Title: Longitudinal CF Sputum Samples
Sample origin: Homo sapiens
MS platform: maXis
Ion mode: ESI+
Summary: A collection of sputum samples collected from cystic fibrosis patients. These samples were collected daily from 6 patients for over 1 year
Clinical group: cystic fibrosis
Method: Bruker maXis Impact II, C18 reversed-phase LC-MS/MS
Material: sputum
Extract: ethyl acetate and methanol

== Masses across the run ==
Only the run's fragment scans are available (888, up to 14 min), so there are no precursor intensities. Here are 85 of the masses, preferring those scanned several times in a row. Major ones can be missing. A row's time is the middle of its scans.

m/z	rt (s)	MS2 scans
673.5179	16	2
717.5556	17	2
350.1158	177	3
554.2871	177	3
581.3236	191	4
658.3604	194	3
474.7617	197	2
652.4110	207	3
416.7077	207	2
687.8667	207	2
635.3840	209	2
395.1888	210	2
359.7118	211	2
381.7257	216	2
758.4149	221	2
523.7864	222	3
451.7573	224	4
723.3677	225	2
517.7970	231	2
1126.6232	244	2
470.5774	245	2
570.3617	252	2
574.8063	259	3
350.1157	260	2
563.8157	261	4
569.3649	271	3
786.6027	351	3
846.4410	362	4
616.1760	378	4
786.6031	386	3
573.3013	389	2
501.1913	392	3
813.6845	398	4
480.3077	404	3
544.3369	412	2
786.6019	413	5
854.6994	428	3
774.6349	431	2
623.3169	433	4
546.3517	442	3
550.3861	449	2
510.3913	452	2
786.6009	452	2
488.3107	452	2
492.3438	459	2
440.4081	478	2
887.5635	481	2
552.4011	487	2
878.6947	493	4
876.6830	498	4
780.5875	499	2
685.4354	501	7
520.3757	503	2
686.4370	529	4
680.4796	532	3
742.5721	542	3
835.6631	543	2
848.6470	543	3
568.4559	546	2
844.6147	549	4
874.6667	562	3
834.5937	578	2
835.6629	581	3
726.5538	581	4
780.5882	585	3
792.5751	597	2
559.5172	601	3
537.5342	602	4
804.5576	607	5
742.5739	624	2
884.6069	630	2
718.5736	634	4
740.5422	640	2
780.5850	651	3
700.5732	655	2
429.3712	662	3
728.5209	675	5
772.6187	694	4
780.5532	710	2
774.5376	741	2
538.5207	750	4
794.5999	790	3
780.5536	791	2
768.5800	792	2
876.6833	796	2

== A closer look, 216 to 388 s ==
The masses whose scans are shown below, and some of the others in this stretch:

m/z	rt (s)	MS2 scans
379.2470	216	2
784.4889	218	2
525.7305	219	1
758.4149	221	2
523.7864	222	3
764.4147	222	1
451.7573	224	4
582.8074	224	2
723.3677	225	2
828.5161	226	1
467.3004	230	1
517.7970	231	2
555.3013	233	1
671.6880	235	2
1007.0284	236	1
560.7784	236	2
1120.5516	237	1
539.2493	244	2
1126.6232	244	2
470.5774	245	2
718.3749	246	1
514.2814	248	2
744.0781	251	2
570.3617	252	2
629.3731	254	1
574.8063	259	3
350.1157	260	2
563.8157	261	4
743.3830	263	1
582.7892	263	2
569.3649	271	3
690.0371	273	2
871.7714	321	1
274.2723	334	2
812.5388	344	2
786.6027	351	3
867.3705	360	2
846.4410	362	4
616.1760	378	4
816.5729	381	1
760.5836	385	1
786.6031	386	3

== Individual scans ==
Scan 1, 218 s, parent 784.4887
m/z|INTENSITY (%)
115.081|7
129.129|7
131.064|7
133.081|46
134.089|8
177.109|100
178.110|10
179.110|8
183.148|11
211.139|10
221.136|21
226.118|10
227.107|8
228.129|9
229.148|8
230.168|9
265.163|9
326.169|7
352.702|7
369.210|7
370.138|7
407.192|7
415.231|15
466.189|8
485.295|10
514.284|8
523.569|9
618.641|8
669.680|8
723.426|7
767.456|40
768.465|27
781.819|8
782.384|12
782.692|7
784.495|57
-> Ion formula probably C34H74NO18+. This scan alone may not settle the call. Much of the strong signal is not assigned to this ion.

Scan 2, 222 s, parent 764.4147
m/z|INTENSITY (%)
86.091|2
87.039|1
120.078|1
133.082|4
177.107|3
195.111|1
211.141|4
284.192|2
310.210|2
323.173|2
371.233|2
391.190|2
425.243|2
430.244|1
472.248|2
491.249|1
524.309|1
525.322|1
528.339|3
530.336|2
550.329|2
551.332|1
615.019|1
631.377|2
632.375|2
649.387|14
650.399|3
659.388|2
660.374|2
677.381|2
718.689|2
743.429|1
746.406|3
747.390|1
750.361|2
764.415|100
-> C34H59N7NaO11+; most likely C34H59N7O11 as [M+Na]+. No structure assigned. Another ion of the same compound would help confirm this. (p = 0.89).
Peaks: 120.078: C6H11NNa+ | 746.406: C34H57N7NaO10+ | 747.390: C34H56N6NaO11+ | 764.415: C34H59N7NaO11+ (precursor)

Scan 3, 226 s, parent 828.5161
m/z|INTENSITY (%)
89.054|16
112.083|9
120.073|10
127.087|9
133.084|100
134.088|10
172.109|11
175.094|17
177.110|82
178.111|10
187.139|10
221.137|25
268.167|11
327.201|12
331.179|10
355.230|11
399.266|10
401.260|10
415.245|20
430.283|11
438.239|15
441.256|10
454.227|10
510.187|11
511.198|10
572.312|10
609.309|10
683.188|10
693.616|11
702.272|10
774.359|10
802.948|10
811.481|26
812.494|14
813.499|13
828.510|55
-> Likely OCCOCCOCCOCCOCCOCCOCCOCCOCCOCCOCCOCCOCCOCCOCCOCCOCCOCCO (C36H74O19, [M+NH4]+). (p = 0.72).
Peaks: 133.084: C6H13O3+ (*CCOCCOCCO) | 175.094: C8H15O4+ | 221.137: C10H21O5+ (*CCOCCOCCOCCOCCO) | 268.167: C18H22NO+ | 327.201: C14H31O8+ (*OCCOCCOCCOCCOCCOCCOCCO) | 355.230: C16H35O8+ (*CCOCCOCCOCCOCCOCCOCCOCCO) | 399.266: C29H35O+ | 415.245: C25H35O5+ | 430.283: C22H40NO7+ | 441.256: C34H33+ | 454.227: C19H36NO11+ | 811.481: C36H75O19+ | 828.510: C36H78NO19+ (precursor)
Possible structures for C36H74O19 [M+NH4]+ (probability): OCCOCCOCCOCCOCCOCCOCCOCCOCCOCCOCCOCCOCCOCCOCCOCCOCCOCCO, p=0.72 | none of these, p=0.28

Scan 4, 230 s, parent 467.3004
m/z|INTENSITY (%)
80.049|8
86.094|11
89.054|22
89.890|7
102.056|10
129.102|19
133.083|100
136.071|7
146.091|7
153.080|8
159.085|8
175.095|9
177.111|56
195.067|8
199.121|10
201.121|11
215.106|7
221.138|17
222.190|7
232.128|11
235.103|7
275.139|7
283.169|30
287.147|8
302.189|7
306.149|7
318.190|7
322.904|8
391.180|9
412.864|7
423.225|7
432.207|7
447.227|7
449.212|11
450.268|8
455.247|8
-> By mass alone: 146.091 C5H12N3O2+, 102.056 C4H8NO2+.

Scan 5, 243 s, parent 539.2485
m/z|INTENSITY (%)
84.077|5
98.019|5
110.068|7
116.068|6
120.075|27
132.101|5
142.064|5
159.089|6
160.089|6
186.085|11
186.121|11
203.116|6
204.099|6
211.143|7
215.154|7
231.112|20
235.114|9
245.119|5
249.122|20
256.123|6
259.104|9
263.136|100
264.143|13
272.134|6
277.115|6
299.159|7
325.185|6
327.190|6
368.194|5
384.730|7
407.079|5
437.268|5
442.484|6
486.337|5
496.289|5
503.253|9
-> Ion formula probably C28H35N4O7+. This scan alone may not settle the call. (p = 0.81).
Peaks: 120.075: C3H10N3O2+ | 132.101: C6H14NO2+ | 142.064: C10H8N+ | 203.116: C12H15N2O+ | 211.143: C11H19N2O2+ | 215.154: C14H19N2+ | 231.112: C13H15N2O2+ | 249.122: C13H17N2O3+ | 259.104: C9H15N4O5+ | 264.143: C11H22NO6+ | 277.115: C9H17N4O6+ | 299.159: C14H23N2O5+ | 325.185: C15H25N4O4+ | 327.190: C16H27N2O5+ | 368.194: C21H26N3O3+

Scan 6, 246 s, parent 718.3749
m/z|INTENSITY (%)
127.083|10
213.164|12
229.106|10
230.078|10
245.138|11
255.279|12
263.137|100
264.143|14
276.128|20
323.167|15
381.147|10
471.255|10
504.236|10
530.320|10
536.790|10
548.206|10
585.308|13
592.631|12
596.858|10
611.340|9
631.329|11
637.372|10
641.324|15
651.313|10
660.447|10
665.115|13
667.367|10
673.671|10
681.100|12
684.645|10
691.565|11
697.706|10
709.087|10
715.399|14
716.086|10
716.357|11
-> C34H52N7O10+; most likely C34H51N7O10 as [M+H]+. No structure assigned. This scan alone may not settle the call. (p = 0.83).
Peaks: 213.164: C16H21+ | 255.279: C16H35N2+ | 263.137: C14H19N2O3+ | 276.128: C9H18N5O5+ | 548.206: C23H30N7O9+ | 631.329: C32H47N4O9+ | 641.324: C32H45N6O8+ | 651.313: C33H43N6O8+

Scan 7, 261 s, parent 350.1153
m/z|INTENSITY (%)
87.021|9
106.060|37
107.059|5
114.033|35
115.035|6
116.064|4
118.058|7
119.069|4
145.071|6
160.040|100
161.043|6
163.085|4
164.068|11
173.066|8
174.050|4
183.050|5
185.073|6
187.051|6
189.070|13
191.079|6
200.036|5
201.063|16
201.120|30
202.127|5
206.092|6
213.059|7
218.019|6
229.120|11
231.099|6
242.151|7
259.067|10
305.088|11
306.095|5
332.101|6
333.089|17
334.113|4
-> Likely Ampicillin, CC1(C)SC2C(NC(=O)C(N)c3ccccc3)C(=O)N2C1C(=O)O or a close isomer (C16H19N3O4S, [M+H]+). (p = 0.78).
Peaks: 107.059: C6H7N2+ | 160.040: C9H6NO2+ | 163.085: C9H11N2O+ | 174.050: C5H8N3O4+ | 185.073: C8H13N2OS+ | 187.051: C10H7N2O2+ | 200.036: C8H10NO3S+ | 206.092: C10H12N3O2+ | 333.089: C16H17N2O4S+

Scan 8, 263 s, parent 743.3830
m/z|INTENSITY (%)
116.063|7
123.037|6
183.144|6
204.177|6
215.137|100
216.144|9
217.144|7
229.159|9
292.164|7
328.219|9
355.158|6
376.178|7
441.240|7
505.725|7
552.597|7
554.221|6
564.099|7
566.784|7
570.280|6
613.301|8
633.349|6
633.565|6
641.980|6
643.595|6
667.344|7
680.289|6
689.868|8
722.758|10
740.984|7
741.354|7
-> No annotation.

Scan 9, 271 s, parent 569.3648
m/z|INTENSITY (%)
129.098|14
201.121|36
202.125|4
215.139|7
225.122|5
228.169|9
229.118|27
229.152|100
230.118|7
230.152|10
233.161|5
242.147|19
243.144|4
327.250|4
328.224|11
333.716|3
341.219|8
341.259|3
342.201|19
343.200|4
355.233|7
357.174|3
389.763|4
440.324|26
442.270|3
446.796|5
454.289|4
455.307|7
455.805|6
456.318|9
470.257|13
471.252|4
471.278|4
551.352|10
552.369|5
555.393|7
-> Ion formula probably C27H49N6O7+. This scan alone may not settle the call. (p = 0.79).
Peaks: 215.139: C10H19N2O3+ | 225.122: C11H17N2O3+ | 228.169: C11H22N3O2+ | 230.118: C14H16NO2+ | 233.161: C9H21N4O3+ | 242.147: C6H20N5O5+ | 341.219: C16H29N4O4+ | 342.201: C16H28N3O5+ | 355.233: C17H31N4O4+ | 440.324: C22H42N5O4+ | 455.307: C24H43N2O6+ | 456.318: C22H42N5O5+ | 470.257: C21H36N5O7+ | 471.252: C20H35N6O7+ | 551.352: C27H47N6O6+

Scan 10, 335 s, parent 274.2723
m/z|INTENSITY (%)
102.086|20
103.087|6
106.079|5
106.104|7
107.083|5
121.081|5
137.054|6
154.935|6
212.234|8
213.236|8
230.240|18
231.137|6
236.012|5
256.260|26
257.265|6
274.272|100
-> The ion is C16H36NO2+. This scan alone may not settle the call.

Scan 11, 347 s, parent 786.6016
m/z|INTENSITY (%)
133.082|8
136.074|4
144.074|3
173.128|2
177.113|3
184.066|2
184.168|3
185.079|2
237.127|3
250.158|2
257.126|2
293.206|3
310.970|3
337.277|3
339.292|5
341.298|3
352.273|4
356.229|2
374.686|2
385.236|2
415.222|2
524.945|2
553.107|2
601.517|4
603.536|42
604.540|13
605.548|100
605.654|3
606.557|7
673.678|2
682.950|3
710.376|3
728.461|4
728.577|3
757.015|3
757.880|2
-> Ion formula probably C44H85NO8P+. (p = 0.87). Likely class: Glycerophospholipids. This scan alone may not settle the call.
Peaks: 601.517: C39H69O4+ | 603.536: C39H71O4+ | 605.548: C39H73O4+

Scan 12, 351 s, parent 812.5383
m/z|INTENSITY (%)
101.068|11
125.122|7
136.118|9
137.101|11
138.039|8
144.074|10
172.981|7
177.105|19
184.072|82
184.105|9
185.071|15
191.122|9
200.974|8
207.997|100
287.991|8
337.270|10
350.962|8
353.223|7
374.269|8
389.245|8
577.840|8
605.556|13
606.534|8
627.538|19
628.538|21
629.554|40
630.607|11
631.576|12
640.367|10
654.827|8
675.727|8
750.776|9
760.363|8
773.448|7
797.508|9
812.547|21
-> Tentatively the lipid PS 36:1 (C42H80NO10P, [M+Na]+). (p = 0.53).
Peaks: 138.039: C3H8NO5+ | 207.997: C3H8NNaO6P+ | 629.554: C41H73O4+ | 812.547: C42H80NNaO10P+ (precursor)

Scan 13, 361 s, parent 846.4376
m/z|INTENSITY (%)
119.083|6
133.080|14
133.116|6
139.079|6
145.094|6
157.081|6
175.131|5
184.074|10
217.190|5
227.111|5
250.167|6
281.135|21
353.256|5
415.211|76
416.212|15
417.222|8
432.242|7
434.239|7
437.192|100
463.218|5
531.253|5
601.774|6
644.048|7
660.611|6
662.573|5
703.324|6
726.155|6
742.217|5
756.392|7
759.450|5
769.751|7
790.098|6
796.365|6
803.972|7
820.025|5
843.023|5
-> [2M+NH4]+ of C24H30O6; a weak lead is Austinoneol, C=C1C2(C)CC3=C(C)C4(C=CC(=O)OC4(C)C)CCC3(C)C1(C(=O)OC)C(=O)C2O or something close to it. Another ion of the same compound would help confirm this. (p = 0.52).
Peaks: 175.131: C9H19O3+ | 227.111: C8H19O7+ | 281.135: C15H21O5+ | 415.211: C24H31O6+ | 432.242: C17H38NO11+ | 434.239: C20H36NO9+ | 463.218: C21H35O11+ | 531.253: C29H39O9+ | 759.450: C46H63O9+

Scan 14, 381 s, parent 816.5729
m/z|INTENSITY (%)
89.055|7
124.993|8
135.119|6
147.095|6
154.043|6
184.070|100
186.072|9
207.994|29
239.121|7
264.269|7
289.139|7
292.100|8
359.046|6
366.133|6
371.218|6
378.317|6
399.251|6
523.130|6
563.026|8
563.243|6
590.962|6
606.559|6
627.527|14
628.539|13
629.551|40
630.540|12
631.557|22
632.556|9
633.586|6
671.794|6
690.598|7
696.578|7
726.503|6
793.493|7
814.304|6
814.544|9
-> Ion formula probably C44H83NO10P+. (p = 0.82). Likely class: Glycerophospholipids.
Peaks: 264.269: C18H34N+ | 289.139: C10H26O7P+ | 378.317: C27H40N+ | 628.539: C37H75NO4P+ | 629.551: C41H73O4+ | 696.578: C41H78NO7+ | 726.503: C40H73NO8P+

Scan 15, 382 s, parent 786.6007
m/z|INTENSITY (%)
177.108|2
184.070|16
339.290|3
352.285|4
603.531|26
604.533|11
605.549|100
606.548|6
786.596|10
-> Ion formula probably C44H85NO8P+. (p = 0.81). Likely class: Glycerophospholipids. This scan alone may not settle the call.
Peaks: 603.531: C39H71O4+ | 605.549: C39H73O4+ | 786.596: C44H85NO8P+ (precursor)

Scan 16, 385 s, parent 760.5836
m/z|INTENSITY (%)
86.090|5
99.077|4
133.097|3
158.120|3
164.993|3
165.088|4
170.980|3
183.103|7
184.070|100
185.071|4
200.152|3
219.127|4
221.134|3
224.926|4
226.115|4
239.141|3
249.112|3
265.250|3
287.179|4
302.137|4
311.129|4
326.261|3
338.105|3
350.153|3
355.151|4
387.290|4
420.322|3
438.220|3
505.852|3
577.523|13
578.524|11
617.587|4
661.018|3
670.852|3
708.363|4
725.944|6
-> The ion is C42H83NO8P+.

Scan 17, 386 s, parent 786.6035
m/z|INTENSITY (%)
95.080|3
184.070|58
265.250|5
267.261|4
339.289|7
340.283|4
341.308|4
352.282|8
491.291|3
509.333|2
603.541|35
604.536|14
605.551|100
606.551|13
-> The ion is C44H85NO8P+. (p = 0.98). Likely class: Glycerophospholipids.
Peaks: 265.250: C18H33O+ | 339.289: C21H39O3+ | 340.283: C20H38NO3+ | 352.282: C21H38NO3+ | 604.536: C35H75NO4P+ | 605.551: C39H73O4+

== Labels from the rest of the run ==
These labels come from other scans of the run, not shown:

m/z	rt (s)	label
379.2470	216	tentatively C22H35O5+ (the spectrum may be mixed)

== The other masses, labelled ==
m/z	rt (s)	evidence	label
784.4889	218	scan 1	tentatively C34H74NO18+ (the spectrum may be mixed), in a PEG-type series, so probably a contaminant
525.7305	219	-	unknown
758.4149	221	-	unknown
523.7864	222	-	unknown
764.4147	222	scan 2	probably C34H59N7O11 [M+Na]+
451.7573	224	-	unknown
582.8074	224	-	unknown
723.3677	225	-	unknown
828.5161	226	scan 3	likely OCCOCCOCCOCCOCCOCCOCCOCCOCCOCCOCCOCCOCCOCCOCCOCCOCCOCCO, C36H74O19 [M+NH4]+, usually a lab contaminant
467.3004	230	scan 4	unknown
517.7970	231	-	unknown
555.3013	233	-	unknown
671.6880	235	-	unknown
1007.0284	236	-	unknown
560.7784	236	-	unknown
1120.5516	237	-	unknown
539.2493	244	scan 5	tentatively C28H35N4O7+
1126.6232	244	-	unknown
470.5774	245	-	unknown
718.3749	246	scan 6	probably C34H51N7O10 [M+H]+
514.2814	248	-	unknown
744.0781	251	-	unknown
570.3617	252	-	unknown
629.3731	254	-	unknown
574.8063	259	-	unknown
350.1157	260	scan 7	likely Ampicillin or an isomer, C16H19N3O4S [M+H]+
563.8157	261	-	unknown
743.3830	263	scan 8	unknown
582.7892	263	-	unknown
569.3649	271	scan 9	tentatively C27H49N6O7+
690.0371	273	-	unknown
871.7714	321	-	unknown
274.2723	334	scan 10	probably C16H36NO2+
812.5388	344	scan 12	tentatively PS 36:1, C42H80NO10P [M+Na]+
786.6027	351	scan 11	tentatively C44H85NO8P+
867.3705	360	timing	probably [2M+K]+ of the molecule that gives 846.4410 (tentatively Austinoneol or an isomer)
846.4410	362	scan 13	tentatively Austinoneol or an isomer, C24H30O6 [2M+NH4]+
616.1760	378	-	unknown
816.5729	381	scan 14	tentatively C44H83NO10P+
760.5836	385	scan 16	probably C42H83NO8P+
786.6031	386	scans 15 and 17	tentatively C44H85NO8P+

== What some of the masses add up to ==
- At 362 s, 2 masses probably come from one molecule, tentatively Austinoneol or an isomer (C24H30O6): 846.4410 [2M+NH4]+ and 867.3705 [2M+K]+.